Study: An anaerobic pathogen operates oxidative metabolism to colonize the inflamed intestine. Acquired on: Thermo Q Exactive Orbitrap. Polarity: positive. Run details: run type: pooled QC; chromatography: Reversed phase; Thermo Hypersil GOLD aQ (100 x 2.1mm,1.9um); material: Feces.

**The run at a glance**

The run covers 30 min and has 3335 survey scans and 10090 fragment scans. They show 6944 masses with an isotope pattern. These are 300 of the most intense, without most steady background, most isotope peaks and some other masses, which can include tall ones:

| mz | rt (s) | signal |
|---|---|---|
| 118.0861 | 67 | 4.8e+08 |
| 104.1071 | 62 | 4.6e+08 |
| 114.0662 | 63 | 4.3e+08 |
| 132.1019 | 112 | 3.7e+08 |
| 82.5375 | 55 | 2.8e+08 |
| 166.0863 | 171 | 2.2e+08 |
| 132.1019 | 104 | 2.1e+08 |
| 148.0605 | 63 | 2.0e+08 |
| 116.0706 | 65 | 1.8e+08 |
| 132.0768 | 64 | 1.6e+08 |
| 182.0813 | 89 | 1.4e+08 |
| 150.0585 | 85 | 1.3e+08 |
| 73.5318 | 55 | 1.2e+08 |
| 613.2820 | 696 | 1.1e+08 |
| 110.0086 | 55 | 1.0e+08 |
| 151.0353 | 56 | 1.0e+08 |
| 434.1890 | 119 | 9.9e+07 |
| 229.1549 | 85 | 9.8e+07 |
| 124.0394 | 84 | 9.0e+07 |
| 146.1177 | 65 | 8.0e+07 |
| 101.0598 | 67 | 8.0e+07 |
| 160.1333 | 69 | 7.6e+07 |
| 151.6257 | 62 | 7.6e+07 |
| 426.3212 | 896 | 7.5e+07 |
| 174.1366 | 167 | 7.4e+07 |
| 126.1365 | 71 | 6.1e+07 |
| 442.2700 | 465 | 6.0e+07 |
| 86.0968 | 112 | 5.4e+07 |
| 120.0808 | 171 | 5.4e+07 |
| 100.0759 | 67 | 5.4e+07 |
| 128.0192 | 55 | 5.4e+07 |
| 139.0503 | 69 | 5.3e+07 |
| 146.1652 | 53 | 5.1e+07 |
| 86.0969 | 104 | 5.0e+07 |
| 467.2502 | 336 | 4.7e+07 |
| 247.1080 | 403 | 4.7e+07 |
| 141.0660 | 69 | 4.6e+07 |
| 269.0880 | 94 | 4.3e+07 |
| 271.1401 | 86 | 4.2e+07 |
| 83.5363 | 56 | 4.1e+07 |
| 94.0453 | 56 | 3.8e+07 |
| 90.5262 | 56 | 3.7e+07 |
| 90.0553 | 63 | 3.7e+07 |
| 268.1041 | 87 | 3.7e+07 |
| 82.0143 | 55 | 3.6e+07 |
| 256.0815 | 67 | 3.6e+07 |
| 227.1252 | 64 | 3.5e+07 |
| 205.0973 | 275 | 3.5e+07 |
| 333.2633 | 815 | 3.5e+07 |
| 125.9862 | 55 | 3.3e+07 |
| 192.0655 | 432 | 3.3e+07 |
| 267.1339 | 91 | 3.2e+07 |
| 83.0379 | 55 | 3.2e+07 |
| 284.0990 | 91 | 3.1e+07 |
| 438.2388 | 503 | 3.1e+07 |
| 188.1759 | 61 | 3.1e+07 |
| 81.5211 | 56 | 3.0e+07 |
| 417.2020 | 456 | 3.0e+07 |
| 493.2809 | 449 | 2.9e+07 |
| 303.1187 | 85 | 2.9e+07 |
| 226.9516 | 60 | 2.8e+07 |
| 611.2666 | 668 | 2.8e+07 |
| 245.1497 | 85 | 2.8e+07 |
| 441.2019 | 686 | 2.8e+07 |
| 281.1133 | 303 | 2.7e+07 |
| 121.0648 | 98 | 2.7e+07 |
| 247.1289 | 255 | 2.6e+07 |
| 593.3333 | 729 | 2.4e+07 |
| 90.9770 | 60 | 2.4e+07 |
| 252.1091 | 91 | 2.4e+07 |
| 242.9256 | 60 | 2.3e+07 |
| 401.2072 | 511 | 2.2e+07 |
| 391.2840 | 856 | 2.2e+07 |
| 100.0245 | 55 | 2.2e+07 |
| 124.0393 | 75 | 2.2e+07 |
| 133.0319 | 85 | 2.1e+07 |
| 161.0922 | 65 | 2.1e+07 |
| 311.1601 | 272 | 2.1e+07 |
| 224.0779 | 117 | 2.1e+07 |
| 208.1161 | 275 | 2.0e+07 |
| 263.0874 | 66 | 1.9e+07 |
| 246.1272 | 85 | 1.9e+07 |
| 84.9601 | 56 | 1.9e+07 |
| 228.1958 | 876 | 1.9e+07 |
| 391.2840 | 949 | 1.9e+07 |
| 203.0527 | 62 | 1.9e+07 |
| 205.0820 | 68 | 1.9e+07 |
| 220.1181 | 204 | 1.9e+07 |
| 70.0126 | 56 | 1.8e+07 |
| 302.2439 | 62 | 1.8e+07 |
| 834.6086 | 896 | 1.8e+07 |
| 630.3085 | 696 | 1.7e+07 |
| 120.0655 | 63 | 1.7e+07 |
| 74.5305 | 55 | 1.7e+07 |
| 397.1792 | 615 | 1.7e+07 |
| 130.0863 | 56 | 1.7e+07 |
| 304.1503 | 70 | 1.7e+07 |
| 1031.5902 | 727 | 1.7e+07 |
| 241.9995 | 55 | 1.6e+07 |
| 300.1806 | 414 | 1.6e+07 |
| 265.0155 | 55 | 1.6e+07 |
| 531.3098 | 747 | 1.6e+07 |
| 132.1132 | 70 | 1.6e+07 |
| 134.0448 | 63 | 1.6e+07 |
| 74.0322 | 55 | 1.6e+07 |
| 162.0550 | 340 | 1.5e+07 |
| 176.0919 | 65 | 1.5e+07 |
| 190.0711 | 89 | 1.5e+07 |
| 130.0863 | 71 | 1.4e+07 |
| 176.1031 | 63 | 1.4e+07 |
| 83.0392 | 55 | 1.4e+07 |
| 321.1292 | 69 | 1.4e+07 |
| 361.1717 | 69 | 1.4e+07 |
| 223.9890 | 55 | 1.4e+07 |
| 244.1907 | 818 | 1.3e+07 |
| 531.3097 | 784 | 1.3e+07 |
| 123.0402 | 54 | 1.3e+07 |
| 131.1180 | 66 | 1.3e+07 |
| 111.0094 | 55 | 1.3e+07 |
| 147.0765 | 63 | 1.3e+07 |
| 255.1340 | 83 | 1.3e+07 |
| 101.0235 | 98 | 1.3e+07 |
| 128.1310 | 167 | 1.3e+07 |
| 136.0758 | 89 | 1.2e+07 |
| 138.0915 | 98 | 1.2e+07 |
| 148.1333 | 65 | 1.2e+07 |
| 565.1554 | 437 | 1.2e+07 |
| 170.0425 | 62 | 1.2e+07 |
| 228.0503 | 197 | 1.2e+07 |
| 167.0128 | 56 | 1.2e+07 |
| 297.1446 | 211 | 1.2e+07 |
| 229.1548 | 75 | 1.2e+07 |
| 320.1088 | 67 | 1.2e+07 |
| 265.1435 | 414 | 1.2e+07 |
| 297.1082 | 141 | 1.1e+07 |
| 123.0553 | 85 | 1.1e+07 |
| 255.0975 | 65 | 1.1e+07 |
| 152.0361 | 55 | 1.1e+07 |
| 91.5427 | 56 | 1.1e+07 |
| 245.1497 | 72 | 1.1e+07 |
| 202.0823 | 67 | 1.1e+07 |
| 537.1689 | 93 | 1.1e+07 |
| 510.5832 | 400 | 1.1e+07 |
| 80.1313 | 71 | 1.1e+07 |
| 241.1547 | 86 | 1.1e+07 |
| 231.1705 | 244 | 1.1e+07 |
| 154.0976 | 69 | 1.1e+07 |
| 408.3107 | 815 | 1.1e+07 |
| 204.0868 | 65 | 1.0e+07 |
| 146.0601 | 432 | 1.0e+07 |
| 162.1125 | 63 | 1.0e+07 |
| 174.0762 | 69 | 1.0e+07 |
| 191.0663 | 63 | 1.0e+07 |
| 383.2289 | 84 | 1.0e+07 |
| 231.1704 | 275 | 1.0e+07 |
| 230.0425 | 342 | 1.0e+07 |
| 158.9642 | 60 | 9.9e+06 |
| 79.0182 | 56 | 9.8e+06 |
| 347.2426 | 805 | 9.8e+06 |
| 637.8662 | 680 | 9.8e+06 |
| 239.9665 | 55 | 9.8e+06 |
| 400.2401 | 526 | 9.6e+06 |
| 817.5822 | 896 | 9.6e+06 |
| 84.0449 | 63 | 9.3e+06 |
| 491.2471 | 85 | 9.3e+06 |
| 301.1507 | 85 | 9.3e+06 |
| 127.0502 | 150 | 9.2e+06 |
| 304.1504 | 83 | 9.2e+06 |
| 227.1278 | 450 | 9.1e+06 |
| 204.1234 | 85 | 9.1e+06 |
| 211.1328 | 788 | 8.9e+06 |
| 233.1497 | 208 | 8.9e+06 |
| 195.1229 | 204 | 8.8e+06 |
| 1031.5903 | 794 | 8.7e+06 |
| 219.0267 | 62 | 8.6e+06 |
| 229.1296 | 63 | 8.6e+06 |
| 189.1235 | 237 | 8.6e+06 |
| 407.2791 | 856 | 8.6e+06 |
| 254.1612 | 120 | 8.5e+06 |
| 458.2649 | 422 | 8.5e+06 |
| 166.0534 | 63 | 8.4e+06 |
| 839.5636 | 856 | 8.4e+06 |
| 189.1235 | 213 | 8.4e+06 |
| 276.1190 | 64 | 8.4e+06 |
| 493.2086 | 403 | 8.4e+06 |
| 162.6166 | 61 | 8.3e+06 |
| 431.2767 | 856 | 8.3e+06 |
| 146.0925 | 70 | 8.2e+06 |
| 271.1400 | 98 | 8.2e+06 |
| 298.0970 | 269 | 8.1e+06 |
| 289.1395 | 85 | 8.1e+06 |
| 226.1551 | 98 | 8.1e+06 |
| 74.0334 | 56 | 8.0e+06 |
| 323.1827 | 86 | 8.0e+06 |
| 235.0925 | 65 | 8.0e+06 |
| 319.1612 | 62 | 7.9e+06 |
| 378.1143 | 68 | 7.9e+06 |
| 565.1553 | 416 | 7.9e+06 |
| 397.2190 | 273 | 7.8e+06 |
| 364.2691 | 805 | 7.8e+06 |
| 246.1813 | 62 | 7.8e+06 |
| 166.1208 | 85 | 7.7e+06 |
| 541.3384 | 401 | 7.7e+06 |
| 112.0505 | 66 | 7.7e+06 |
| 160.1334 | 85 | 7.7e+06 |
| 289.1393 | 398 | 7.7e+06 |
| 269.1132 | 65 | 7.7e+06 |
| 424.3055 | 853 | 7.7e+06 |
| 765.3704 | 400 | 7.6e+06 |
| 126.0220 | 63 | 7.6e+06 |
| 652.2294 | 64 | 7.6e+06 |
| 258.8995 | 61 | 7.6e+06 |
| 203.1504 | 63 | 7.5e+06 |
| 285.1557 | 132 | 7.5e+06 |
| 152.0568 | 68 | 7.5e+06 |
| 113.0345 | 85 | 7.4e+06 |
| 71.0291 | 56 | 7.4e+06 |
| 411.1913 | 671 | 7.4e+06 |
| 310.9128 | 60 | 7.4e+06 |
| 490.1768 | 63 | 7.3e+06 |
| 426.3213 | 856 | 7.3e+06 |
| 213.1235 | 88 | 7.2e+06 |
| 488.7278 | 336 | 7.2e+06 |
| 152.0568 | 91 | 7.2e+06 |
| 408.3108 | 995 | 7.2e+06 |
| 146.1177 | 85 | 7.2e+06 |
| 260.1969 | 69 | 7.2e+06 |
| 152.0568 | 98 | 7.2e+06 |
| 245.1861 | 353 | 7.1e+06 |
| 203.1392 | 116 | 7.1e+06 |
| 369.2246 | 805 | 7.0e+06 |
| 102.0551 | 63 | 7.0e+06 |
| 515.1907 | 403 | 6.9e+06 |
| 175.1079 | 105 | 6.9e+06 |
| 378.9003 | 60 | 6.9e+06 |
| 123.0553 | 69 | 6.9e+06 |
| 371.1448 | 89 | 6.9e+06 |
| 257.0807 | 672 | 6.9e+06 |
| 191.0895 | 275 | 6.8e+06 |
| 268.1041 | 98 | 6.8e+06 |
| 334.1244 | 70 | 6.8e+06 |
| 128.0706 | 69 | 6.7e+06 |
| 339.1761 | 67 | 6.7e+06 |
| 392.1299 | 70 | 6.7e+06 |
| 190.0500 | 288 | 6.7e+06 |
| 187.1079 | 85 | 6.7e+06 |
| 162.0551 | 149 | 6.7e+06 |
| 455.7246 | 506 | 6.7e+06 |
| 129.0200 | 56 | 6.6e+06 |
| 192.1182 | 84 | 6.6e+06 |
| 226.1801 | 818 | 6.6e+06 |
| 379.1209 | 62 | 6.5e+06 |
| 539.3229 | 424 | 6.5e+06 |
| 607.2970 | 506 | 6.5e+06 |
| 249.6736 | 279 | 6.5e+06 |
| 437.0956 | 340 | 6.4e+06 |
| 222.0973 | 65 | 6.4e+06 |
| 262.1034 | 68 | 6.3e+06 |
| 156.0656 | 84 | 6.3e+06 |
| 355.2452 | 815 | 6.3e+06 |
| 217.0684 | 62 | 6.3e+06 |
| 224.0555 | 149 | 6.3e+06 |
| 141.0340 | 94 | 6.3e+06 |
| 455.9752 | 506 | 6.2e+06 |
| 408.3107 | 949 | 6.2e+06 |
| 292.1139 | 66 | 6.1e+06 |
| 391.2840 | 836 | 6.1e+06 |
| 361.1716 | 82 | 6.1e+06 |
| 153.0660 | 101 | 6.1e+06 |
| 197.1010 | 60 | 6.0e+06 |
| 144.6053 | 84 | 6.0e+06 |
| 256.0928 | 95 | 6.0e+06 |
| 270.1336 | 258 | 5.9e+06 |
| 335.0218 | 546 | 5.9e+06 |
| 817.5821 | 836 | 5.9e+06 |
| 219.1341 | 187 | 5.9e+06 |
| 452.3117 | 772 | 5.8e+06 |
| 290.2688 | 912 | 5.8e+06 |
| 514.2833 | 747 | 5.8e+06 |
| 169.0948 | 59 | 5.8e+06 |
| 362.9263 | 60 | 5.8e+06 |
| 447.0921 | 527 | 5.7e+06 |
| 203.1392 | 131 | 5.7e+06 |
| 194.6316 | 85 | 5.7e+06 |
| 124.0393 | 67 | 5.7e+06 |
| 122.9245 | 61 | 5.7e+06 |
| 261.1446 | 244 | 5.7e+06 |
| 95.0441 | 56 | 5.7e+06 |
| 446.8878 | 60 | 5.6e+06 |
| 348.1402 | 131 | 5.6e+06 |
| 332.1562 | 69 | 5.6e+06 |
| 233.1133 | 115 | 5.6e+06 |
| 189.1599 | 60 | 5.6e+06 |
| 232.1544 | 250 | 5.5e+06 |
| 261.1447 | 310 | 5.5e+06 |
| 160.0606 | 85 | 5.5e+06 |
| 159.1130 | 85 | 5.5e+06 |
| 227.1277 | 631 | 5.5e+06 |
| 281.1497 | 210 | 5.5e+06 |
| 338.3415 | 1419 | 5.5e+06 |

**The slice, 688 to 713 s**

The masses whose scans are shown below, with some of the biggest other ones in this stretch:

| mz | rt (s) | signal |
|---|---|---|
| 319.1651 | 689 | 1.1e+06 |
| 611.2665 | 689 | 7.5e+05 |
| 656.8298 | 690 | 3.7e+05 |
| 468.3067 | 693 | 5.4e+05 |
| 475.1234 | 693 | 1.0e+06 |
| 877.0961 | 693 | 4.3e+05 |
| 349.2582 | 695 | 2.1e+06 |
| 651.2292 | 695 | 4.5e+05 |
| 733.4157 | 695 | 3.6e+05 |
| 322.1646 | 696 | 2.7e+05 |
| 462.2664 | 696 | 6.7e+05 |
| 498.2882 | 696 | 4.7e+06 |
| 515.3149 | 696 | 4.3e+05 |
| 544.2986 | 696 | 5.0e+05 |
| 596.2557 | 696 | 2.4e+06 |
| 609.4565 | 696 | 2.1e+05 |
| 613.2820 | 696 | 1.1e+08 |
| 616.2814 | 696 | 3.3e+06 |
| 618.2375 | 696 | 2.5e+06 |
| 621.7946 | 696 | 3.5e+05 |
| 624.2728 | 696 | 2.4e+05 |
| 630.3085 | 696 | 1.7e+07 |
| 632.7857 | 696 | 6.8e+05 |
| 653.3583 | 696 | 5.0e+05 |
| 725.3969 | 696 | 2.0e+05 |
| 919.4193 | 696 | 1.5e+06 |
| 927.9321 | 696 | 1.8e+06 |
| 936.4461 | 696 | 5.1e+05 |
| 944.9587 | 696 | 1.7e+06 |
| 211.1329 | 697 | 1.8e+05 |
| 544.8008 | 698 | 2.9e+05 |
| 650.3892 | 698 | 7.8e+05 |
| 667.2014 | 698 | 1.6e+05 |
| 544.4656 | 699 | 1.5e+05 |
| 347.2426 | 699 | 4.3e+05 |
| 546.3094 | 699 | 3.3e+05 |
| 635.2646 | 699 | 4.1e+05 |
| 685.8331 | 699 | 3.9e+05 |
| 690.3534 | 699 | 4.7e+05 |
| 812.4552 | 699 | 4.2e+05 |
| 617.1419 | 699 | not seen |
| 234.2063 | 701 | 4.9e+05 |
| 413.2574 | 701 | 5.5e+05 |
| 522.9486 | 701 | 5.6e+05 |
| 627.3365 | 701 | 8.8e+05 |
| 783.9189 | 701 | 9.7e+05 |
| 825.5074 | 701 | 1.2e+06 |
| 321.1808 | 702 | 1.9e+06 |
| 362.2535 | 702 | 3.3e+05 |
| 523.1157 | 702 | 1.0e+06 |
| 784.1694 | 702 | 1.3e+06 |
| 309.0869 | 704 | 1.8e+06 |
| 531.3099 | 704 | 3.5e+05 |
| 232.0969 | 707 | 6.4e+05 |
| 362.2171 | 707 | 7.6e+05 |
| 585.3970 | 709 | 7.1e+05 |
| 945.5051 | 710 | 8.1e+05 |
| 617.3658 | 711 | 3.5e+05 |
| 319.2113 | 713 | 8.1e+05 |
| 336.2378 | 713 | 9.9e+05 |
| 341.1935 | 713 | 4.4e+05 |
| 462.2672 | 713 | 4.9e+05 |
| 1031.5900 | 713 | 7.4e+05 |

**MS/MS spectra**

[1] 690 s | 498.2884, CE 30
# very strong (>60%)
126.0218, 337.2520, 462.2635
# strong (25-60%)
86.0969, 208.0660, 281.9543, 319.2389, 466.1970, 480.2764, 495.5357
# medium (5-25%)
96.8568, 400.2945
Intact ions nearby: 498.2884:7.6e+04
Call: C26H44NO6S+; most likely C26H43NO6S as [M+H]+. No structure assigned.

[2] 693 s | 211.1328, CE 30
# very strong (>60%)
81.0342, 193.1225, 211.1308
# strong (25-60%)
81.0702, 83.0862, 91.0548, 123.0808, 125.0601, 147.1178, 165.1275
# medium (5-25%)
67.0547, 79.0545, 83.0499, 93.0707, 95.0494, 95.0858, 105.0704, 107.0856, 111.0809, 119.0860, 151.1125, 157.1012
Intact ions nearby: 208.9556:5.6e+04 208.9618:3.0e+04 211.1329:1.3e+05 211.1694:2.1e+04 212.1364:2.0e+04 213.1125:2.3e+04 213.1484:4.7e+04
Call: Precursor loses H2O to 193.1225, CH2O2 to 165.1275, C2H4O2 to 151.1125, CH2O2 + H2O to 147.1178. Fragments with one fitting formula: 165.1275 C11H17O+, 125.0601 C7H9O2+, 123.0808 C8H11O+, 119.0860 C9H11+, 111.0809 C7H11O+, 107.0856 C8H11+, 105.0704 C8H9+, 95.0858 C7H11+, 95.0494 C6H7O+, 91.0548 C7H7+, 83.0862 C6H11+, 81.0702 C6H9+, 79.0545 C6H7+, 67.0547 C5H7+. Often a marker: 91.0548 (benzyl or tropylium); isomers are possible.

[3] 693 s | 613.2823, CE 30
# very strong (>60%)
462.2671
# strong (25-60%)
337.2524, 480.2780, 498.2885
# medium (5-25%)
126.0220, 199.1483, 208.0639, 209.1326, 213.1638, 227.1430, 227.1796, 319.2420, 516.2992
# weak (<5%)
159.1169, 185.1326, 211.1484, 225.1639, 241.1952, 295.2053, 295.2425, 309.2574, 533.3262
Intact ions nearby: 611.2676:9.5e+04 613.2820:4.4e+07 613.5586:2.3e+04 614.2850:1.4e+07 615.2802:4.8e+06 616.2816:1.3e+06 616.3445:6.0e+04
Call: The ion is C26H49N2O10S2+.

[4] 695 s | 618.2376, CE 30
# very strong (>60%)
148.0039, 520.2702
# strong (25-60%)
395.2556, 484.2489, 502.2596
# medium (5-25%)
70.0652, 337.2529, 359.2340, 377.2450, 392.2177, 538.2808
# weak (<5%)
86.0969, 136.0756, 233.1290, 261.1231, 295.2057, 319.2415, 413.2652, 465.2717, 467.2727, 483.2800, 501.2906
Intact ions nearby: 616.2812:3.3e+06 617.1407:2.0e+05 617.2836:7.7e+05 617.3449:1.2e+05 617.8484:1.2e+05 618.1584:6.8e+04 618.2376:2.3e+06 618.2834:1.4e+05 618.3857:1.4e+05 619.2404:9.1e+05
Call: Comes out with scan 3, and the two masses fit one molecule, C26H45NO10S2, as [M+NH4]+ there and [M+Na]+ here. Tentatively 3-Sulfocholyltaurine, CC(CCC(=O)NCCS(=O)(=O)O)C1CCC2C3C(O)CC4CC(OS(=O)(=O)O)CCC4(C)C3CC(O)C12C or a related isomer (C26H45NO10S2, [M+Na]+). Confidence 0.51.
Chance of each structure for C26H45NO10S2 [M+Na]+: 3-Sulfocholyltaurine, CC(CCC(=O)NCCS(=O)(=O)O)C1CCC2C3C(O)CC4CC(OS(=O)(=O)O)CCC4(C)C3CC(O)C12C 0.14; CC(CCC(=O)NCCS(=O)(=O)O)C1CCC2C3C(OS(=O)(=O)O)CC4CC(O)CCC4(C)C3CC(O)C12C 0.09; CC(CCC(=O)NCCS(=O)(=O)O)C1CCC2C3C(OS(=O)(=O)O)C(O)C4CC(O)CCC4(C)C3CCC12C 0.07; something else 0.70
Annotated peaks: m/z 70.0652 C4H8N+; m/z 413.2652 C24H38NaO4+; m/z 484.2489 C25H40O7S+•; m/z 502.2596 C25H42O8S+•; m/z 520.2702 C26H43NNaO6S+ loss of H2O4S; m/z 538.2808 C26H45NNaO7S+ loss of SO3

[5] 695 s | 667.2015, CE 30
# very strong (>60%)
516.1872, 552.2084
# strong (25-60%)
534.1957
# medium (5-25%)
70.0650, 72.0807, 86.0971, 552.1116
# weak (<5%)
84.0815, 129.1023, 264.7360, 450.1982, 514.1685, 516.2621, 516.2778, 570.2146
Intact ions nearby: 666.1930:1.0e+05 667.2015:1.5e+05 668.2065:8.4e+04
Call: Fragments with one fitting formula: 86.0971 C5H12N+, 72.0807 C4H10N+, 70.0650 C4H8N+.

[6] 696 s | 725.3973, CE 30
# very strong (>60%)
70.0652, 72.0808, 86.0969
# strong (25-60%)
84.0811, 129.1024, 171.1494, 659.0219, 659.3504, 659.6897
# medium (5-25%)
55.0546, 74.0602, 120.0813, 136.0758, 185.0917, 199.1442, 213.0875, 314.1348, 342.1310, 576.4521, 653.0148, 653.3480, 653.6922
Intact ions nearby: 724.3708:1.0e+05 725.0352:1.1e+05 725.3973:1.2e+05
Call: Fragments with one fitting formula: 171.1494 C9H19N2O+, 136.0758 C8H10NO+, 129.1024 C6H13N2O+, 120.0813 C8H10N+, 86.0969 C5H12N+, 84.0811 C5H10N+, 74.0602 C3H8NO+, 72.0808 C4H10N+, 70.0652 C4H8N+, 55.0546 C4H7+. Often a marker: 136.0758 (tyrosine immonium), 86.0969 (leucine or isoleucine immonium), 84.0811 (lysine or pipecolate immonium); isomers are possible.

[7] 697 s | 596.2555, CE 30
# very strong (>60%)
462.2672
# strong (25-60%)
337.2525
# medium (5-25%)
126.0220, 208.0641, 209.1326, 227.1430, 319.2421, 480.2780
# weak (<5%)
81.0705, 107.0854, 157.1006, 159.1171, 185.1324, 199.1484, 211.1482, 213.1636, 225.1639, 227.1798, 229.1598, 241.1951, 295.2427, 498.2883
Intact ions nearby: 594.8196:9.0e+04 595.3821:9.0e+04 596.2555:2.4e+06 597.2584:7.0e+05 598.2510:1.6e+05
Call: Appears at about the same time as scan 4, and together they fit one molecule, C26H45NO10S2, as [M+Na]+ there and [M+H]+ here. So this ion is probably C26H46NO10S2+.

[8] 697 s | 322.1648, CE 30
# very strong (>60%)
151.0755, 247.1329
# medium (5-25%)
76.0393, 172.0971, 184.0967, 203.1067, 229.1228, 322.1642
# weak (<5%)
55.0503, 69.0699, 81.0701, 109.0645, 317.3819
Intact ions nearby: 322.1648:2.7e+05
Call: The ion is C17H24NO5+. Confidence 1.00.
Annotated peaks: m/z 76.0393 C2H6NO2+; m/z 151.0755 C9H11O2+; m/z 172.0971 C8H14NO3+; m/z 184.0967 C9H14NO3+; m/z 203.1067 C13H15O2+; m/z 229.1228 C15H17O2+ loss of C2H7NO3; m/z 247.1329 C15H19O3+ loss of C2H5NO2; m/z 322.1642 C17H24NO5+ (precursor)

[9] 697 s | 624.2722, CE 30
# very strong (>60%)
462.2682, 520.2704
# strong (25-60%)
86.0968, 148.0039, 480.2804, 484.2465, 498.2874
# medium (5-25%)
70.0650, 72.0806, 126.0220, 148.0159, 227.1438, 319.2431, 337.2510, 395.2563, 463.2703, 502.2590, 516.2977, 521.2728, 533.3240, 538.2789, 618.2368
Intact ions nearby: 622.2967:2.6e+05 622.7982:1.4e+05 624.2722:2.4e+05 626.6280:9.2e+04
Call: Fragments with one fitting formula: 86.0968 C5H12N+, 72.0806 C4H10N+, 70.0650 C4H8N+. Often a marker: 86.0968 (leucine or isoleucine immonium), 70.0650 (proline immonium); isomers are possible.

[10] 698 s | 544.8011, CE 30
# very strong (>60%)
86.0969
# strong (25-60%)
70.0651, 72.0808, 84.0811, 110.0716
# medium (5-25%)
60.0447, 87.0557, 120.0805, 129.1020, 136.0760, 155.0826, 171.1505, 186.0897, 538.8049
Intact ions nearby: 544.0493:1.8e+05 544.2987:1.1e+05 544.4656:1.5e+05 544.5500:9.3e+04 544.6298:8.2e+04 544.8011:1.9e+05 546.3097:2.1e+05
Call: Fragments with one fitting formula: 136.0760 C8H10NO+, 129.1020 C6H13N2O+, 120.0805 C8H10N+, 110.0716 C5H8N3+, 87.0557 C3H7N2O+, 86.0969 C5H12N+, 84.0811 C5H10N+, 72.0808 C4H10N+, 70.0651 C4H8N+, 60.0447 C2H6NO+. Often a marker: 110.0716 (histidine immonium), 86.0969 (leucine or isoleucine immonium), 84.0811 (lysine or pipecolate immonium); isomers are possible. The spectrum may be mixed.

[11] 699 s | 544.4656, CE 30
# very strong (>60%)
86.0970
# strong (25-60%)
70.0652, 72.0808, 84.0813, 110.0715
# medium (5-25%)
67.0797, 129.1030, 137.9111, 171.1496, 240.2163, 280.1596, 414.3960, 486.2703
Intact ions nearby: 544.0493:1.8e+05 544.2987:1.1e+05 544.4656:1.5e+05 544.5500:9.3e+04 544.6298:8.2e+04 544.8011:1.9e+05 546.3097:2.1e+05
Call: Fragments with one fitting formula: 171.1496 C9H19N2O+, 110.0715 C5H8N3+, 86.0970 C5H12N+, 84.0813 C5H10N+, 72.0808 C4H10N+, 70.0652 C4H8N+. Often a marker: 110.0715 (histidine immonium), 86.0970 (leucine or isoleucine immonium), 84.0813 (lysine or pipecolate immonium); isomers are possible. Candidate ion formulas, none certain: C34H62N3S+, score 0.22. The spectrum may be mixed.

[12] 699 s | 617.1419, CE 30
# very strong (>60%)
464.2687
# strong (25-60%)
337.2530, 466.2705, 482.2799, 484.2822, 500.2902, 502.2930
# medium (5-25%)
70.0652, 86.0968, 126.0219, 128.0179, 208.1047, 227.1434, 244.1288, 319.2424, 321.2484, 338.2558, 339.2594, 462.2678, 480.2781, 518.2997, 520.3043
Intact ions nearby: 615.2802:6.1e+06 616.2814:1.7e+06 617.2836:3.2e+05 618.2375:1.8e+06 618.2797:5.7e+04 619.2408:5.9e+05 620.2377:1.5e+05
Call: Fragments with one fitting formula: 86.0968 C5H12N+, 70.0652 C4H8N+.

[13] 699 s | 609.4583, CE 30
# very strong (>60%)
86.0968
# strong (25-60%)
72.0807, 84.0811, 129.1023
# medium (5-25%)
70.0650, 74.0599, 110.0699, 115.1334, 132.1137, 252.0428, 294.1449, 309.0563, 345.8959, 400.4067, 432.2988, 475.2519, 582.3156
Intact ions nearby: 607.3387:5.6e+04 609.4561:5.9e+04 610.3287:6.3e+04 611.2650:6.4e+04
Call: Fragments with one fitting formula: 132.1137 C5H14N3O+, 129.1023 C6H13N2O+, 86.0968 C5H12N+, 84.0811 C5H10N+, 74.0599 C3H8NO+, 72.0807 C4H10N+, 70.0650 C4H8N+. Often a marker: 86.0968 (leucine or isoleucine immonium), 84.0811 (lysine or pipecolate immonium), 70.0650 (proline immonium); isomers are possible. Candidate ion formulas, none certain: C33H61N4O6+, score 0.18.

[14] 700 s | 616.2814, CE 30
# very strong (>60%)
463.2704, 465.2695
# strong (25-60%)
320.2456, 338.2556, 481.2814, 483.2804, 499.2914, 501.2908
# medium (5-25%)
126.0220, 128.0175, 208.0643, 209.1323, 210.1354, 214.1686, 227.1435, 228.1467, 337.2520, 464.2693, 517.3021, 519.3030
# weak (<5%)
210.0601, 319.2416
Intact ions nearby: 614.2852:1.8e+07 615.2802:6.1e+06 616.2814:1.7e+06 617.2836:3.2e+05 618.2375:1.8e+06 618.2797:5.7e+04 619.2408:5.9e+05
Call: Candidate ion formulas, none certain: C33H41F3N3O3S+, score 0.32.

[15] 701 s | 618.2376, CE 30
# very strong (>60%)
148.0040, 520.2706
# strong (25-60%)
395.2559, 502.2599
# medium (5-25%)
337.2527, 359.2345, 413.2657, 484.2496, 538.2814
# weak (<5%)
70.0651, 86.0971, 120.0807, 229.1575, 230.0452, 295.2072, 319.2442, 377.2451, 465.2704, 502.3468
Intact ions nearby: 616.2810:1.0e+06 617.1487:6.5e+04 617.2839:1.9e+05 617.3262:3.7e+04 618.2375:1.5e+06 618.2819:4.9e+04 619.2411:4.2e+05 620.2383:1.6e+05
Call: Comes out with scan 3, and the two masses fit one molecule, C26H45NO10S2, as [M+NH4]+ there and [M+Na]+ here. Tentatively 3-Sulfocholyltaurine, CC(CCC(=O)NCCS(=O)(=O)O)C1CCC2C3C(O)CC4CC(OS(=O)(=O)O)CCC4(C)C3CC(O)C12C or a related isomer (C26H45NO10S2, [M+Na]+). Confidence 0.52. Likely class: Steroids and steroid derivatives.
Chance of each structure for C26H45NO10S2 [M+Na]+: 3-Sulfocholyltaurine, CC(CCC(=O)NCCS(=O)(=O)O)C1CCC2C3C(O)CC4CC(OS(=O)(=O)O)CCC4(C)C3CC(O)C12C 0.14; CC(CCC(=O)NCCS(=O)(=O)O)C1CCC2C3C(OS(=O)(=O)O)CC4CC(O)CCC4(C)C3CC(O)C12C 0.09; CC(CCC(=O)NCCS(=O)(=O)O)C1CCC2C3C(OS(=O)(=O)O)C(O)C4CC(O)CCC4(C)C3CCC12C 0.07; something else 0.70
Annotated peaks: m/z 413.2657 C24H38NaO4+; m/z 484.2496 C25H40O7S+•; m/z 502.2599 C25H42O8S+•; m/z 520.2706 C26H43NNaO6S+ loss of H2O4S; m/z 538.2814 C26H45NNaO7S+ loss of SO3

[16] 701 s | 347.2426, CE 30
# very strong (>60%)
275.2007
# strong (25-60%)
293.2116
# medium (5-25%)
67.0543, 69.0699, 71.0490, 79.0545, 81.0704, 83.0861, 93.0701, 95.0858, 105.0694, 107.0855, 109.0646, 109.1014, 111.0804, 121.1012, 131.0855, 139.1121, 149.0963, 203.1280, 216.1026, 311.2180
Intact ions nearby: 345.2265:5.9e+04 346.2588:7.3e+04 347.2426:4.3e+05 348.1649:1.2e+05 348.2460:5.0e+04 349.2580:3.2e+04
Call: A weak lead: FA 18:1;O4, C18H34O6, [M+H]+. Confidence 0.67.
Annotated peaks: m/z 67.0543 C5H7+; m/z 69.0699 C5H9+; m/z 71.0490 C4H7O+; m/z 79.0545 C6H7+; m/z 81.0704 C6H9+; m/z 83.0861 C6H11+; m/z 93.0701 C7H9+; m/z 95.0858 C7H11+; m/z 105.0694 C8H9+; m/z 107.0855 C8H11+; m/z 109.0646 C7H9O+; m/z 109.1014 C8H13+; m/z 111.0804 C7H11O+; m/z 121.1012 C9H13+; m/z 131.0855 C10H11+; m/z 139.1121 C9H15O+; m/z 149.0963 C10H13O+; m/z 203.1280 C10H19O4+; m/z 275.2007 C18H27O2+; m/z 293.2116 C18H29O3+ loss of 3 H2O

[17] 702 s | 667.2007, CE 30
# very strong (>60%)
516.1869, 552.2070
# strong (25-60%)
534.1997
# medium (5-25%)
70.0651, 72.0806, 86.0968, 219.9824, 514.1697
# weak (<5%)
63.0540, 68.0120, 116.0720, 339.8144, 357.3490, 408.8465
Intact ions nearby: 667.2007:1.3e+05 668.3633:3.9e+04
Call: Fragments with one fitting formula: 86.0968 C5H12N+, 72.0806 C4H10N+, 70.0651 C4H8N+. Often a marker: 86.0968 (leucine or isoleucine immonium); isomers are possible.

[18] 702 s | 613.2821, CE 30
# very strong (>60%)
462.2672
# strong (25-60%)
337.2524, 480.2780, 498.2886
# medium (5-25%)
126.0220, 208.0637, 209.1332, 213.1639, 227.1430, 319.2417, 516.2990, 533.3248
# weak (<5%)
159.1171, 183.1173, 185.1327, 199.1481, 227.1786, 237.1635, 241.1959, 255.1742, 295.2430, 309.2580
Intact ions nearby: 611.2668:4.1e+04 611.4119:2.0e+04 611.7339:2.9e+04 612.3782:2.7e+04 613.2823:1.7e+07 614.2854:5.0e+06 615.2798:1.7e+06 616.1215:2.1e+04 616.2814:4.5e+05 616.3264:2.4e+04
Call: Appears at about the same time as scan 4, and together they fit one molecule, C26H45NO10S2, as [M+Na]+ there and [M+NH4]+ here. The ion is then C26H49N2O10S2+.

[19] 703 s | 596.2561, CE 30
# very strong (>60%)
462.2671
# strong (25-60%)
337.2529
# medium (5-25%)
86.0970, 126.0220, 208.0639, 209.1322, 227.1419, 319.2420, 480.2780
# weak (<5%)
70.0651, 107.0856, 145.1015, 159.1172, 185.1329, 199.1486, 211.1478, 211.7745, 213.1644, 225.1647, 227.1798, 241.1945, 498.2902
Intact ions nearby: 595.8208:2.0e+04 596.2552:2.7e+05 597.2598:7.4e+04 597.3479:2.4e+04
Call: Comes out with scan 4, and together they fit one molecule, C26H45NO10S2, as [M+Na]+ there and [M+H]+ here. The ion is then C26H46NO10S2+.

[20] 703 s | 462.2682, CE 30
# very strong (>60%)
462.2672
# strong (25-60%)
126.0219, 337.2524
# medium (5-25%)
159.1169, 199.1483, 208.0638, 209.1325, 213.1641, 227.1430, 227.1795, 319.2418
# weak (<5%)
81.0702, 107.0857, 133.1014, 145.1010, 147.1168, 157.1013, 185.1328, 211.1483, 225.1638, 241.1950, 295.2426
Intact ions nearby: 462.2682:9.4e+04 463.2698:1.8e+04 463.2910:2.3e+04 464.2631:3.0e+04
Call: This mass peaks at the same time as that of scan 1, and together they fit one molecule, C26H43NO6S, as [M+H]+ there and [M+H-2H2O]+ here. So this ion is probably C26H40NO4S+.
Annotated peaks: m/z 81.0702 C6H9+; m/z 107.0857 C8H11+; m/z 126.0219 C2H8NO3S+; m/z 133.1014 C10H13+; m/z 145.1010 C11H13+; m/z 147.1168 C11H15+; m/z 157.1013 C12H13+; m/z 159.1169 C12H15+; m/z 185.1328 C14H17+; m/z 199.1483 C15H19+; m/z 208.0638 C7H14NO4S+; m/z 209.1325 C16H17+; m/z 211.1483 C16H19+; m/z 213.1641 C16H21+; m/z 225.1638 C17H21+; m/z 227.1430 C16H19O+; m/z 227.1795 C17H23+; m/z 241.1950 C18H25+; m/z 295.2426 C22H31+; m/z 319.2418 C24H31+; m/z 337.2524 C24H33O+; m/z 462.2672 C26H40NO4S+ (precursor)

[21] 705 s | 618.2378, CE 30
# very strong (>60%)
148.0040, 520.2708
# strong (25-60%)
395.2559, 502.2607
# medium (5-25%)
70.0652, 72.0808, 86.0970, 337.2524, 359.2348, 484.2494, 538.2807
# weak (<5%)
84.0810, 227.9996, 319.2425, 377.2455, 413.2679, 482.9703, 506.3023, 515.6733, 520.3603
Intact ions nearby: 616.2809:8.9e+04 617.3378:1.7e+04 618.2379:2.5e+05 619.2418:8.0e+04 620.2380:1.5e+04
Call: This mass peaks at the same time as that of scan 3, and the two masses fit one molecule, C26H45NO10S2, as [M+NH4]+ there and [M+Na]+ here. Tentatively 3-Sulfocholyltaurine, CC(CCC(=O)NCCS(=O)(=O)O)C1CCC2C3C(O)CC4CC(OS(=O)(=O)O)CCC4(C)C3CC(O)C12C or a related isomer (C26H45NO10S2, [M+Na]+). Confidence 0.51.
Chance of each structure for C26H45NO10S2 [M+Na]+: 3-Sulfocholyltaurine, CC(CCC(=O)NCCS(=O)(=O)O)C1CCC2C3C(O)CC4CC(OS(=O)(=O)O)CCC4(C)C3CC(O)C12C 0.14; CC(CCC(=O)NCCS(=O)(=O)O)C1CCC2C3C(OS(=O)(=O)O)CC4CC(O)CCC4(C)C3CC(O)C12C 0.09; CC(CCC(=O)NCCS(=O)(=O)O)C1CCC2C3C(OS(=O)(=O)O)C(O)C4CC(O)CCC4(C)C3CCC12C 0.07; something else 0.70
Annotated peaks: m/z 70.0652 C4H8N+; m/z 72.0808 C4H10N+; m/z 86.0970 C5H12N+; m/z 337.2524 C24H33O+; m/z 413.2679 C24H38NaO4+; m/z 484.2494 C25H40O7S+•; m/z 502.2607 C25H42O8S+•; m/z 520.2708 C26H43NNaO6S+ loss of H2O4S; m/z 538.2807 C26H45NNaO7S+ loss of SO3

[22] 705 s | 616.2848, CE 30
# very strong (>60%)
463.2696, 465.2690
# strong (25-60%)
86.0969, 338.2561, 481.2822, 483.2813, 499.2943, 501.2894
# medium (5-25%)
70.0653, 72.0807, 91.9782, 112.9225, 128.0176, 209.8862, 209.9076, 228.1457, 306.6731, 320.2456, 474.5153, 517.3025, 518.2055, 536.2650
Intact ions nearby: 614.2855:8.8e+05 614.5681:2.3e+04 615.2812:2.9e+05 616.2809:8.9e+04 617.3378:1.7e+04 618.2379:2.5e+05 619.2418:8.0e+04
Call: Fragments with one fitting formula: 86.0969 C5H12N+, 72.0807 C4H10N+, 70.0653 C4H8N+. Often a marker: 86.0969 (leucine or isoleucine immonium), 70.0653 (proline immonium); isomers are possible.

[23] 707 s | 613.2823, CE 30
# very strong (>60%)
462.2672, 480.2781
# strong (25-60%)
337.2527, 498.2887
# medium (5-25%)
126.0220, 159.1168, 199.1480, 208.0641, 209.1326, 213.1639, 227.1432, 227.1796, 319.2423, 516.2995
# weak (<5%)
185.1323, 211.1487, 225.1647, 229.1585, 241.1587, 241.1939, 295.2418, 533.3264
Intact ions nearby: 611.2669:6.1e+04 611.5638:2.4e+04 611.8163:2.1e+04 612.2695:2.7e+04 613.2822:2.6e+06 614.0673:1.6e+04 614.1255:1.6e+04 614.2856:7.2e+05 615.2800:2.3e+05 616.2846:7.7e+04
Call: Elutes with scan 4, and the two masses fit one molecule, C26H45NO10S2, as [M+Na]+ there and [M+NH4]+ here. The ion is then C26H49N2O10S2+.

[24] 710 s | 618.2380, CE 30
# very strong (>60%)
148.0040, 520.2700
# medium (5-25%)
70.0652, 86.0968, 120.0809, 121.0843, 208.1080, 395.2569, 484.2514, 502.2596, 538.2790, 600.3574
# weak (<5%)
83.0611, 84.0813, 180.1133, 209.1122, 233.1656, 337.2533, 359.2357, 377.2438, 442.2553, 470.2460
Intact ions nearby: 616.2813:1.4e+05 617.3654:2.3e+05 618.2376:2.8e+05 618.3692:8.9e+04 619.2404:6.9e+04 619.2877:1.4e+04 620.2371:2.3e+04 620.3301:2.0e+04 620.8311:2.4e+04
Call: This mass peaks at the same time as that of scan 3, and the two masses fit one molecule, C26H45NO10S2, as [M+NH4]+ there and [M+Na]+ here. Tentatively 3-Sulfocholyltaurine, CC(CCC(=O)NCCS(=O)(=O)O)C1CCC2C3C(O)CC4CC(OS(=O)(=O)O)CCC4(C)C3CC(O)C12C or a related isomer (C26H45NO10S2, [M+Na]+). Confidence 0.51. Likely class: Steroids and steroid derivatives.
Chance of each structure for C26H45NO10S2 [M+Na]+: 3-Sulfocholyltaurine, CC(CCC(=O)NCCS(=O)(=O)O)C1CCC2C3C(O)CC4CC(OS(=O)(=O)O)CCC4(C)C3CC(O)C12C 0.13; CC(CCC(=O)NCCS(=O)(=O)O)C1CCC2C3C(OS(=O)(=O)O)CC4CC(O)CCC4(C)C3CC(O)C12C 0.09; CC(CCC(=O)NCCS(=O)(=O)O)C1CCC2C3C(OS(=O)(=O)O)C(O)C4CC(O)CCC4(C)C3CCC12C 0.07; something else 0.71
Annotated peaks: m/z 70.0652 C4H8N+; m/z 86.0968 C5H12N+; m/z 120.0809 C8H10N+; m/z 502.2596 C25H42O8S+•; m/z 520.2700 C26H43NNaO6S+ loss of H2O4S

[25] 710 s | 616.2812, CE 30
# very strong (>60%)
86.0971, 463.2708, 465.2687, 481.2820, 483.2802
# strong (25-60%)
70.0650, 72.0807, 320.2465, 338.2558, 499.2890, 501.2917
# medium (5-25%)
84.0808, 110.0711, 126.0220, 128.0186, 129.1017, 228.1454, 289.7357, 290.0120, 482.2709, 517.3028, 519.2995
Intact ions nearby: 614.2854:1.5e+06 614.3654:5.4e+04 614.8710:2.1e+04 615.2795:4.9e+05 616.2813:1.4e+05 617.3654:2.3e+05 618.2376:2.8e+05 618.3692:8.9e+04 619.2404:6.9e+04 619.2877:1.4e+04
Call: Fragments with one fitting formula: 110.0711 C5H8N3+, 84.0808 C5H10N+, 72.0807 C4H10N+, 70.0650 C4H8N+. Often a marker: 84.0808 (lysine or pipecolate immonium), 70.0650 (proline immonium); isomers are possible. Candidate ion formulas, none certain: C33H41F3N3O3S+, score 0.25.

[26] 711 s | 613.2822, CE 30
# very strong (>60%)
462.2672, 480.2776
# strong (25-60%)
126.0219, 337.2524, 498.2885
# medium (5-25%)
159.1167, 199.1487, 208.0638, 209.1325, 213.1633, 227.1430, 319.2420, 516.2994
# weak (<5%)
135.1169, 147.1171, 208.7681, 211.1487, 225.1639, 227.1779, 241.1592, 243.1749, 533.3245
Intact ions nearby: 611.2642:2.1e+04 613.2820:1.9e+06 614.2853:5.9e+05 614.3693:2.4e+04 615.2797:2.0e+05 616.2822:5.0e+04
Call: This mass peaks at the same time as that of scan 4, and together they fit one molecule, C26H45NO10S2, as [M+Na]+ there and [M+NH4]+ here. So this ion is probably C26H49N2O10S2+.

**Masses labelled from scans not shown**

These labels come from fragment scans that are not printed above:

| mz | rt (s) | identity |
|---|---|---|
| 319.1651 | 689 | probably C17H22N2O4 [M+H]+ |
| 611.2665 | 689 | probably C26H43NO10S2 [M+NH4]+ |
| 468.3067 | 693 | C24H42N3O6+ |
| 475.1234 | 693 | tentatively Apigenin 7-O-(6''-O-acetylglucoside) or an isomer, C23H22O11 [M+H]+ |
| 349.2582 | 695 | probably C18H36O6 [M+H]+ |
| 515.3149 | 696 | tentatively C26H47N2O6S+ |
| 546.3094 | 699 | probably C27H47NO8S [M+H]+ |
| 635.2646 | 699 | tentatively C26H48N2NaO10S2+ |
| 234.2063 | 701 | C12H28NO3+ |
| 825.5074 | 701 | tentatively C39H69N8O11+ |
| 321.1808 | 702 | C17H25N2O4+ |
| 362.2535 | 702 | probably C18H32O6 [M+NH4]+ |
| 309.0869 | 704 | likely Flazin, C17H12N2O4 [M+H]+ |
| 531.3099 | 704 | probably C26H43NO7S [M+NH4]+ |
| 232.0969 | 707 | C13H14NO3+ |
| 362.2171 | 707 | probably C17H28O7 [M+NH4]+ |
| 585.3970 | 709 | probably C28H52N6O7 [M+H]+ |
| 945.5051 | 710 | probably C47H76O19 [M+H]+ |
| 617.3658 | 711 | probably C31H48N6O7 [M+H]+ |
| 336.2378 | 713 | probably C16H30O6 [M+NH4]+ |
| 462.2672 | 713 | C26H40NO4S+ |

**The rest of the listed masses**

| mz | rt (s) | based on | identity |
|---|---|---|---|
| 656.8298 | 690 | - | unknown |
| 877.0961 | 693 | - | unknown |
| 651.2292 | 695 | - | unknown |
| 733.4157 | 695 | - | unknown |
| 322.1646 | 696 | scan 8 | C17H24NO5+ |
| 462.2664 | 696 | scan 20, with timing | probably [M+H-2H2O]+ of the molecule that gives 515.3149 (tentatively C26H43NO6S) |
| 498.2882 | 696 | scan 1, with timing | probably [M+H]+ of the molecule that gives 515.3149 (tentatively C26H43NO6S) |
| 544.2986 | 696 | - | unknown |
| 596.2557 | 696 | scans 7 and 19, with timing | probably [M+H]+ of the molecule that gives 618.2375 (tentatively 3-Sulfocholyltaurine or an isomer) |
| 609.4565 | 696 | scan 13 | unknown |
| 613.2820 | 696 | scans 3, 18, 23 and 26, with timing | probably [M+NH4]+ of the molecule that gives 618.2375 (tentatively 3-Sulfocholyltaurine or an isomer) |
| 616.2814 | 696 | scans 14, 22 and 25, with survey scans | probably an isotope peak of 613.2820 |
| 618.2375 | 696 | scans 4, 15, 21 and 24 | tentatively 3-Sulfocholyltaurine or an isomer, C26H45NO10S2 [M+Na]+ |
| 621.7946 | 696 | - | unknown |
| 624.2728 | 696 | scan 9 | unknown |
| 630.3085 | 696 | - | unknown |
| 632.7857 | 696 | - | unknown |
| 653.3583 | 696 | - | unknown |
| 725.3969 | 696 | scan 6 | unknown |
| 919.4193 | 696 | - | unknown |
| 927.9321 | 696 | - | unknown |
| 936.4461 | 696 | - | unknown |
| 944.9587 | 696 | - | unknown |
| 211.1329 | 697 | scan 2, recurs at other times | unknown (perhaps background, or a peak's tail) |
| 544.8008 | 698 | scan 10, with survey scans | probably an isotope peak of 544.2986 |
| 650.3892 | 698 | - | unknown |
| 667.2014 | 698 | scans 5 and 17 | unknown |
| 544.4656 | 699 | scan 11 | unknown |
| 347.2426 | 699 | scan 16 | tentatively FA 18:1;O4, C18H34O6 [M+H]+ |
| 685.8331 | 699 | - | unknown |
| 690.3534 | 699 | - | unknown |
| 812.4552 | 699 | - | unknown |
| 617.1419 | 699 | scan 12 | unknown |
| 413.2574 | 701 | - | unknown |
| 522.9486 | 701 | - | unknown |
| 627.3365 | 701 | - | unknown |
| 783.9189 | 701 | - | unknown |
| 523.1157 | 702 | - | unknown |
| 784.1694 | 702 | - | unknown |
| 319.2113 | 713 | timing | probably [M+H]+ of the molecule that gives 336.2378 (C16H30O6) |
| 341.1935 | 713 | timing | probably [M+Na]+ of the molecule that gives 336.2378 (C16H30O6) |
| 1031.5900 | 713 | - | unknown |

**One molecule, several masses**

- At 696 s, 3 masses probably come from one molecule, tentatively 3-Sulfocholyltaurine or an isomer (C26H45NO10S2): 618.2375 [M+Na]+, 596.2557 [M+H]+ and 613.2820 [M+NH4]+.
- At 696 s, 3 masses probably come from one molecule, C26H43NO6S: 515.3149 [M+NH4]+, 498.2882 [M+H]+ and 462.2664 [M+H-2H2O]+.
- At 713 s, 3 masses probably come from one molecule, C16H30O6: 336.2378 [M+NH4]+, 319.2113 [M+H]+ and 341.1935 [M+Na]+.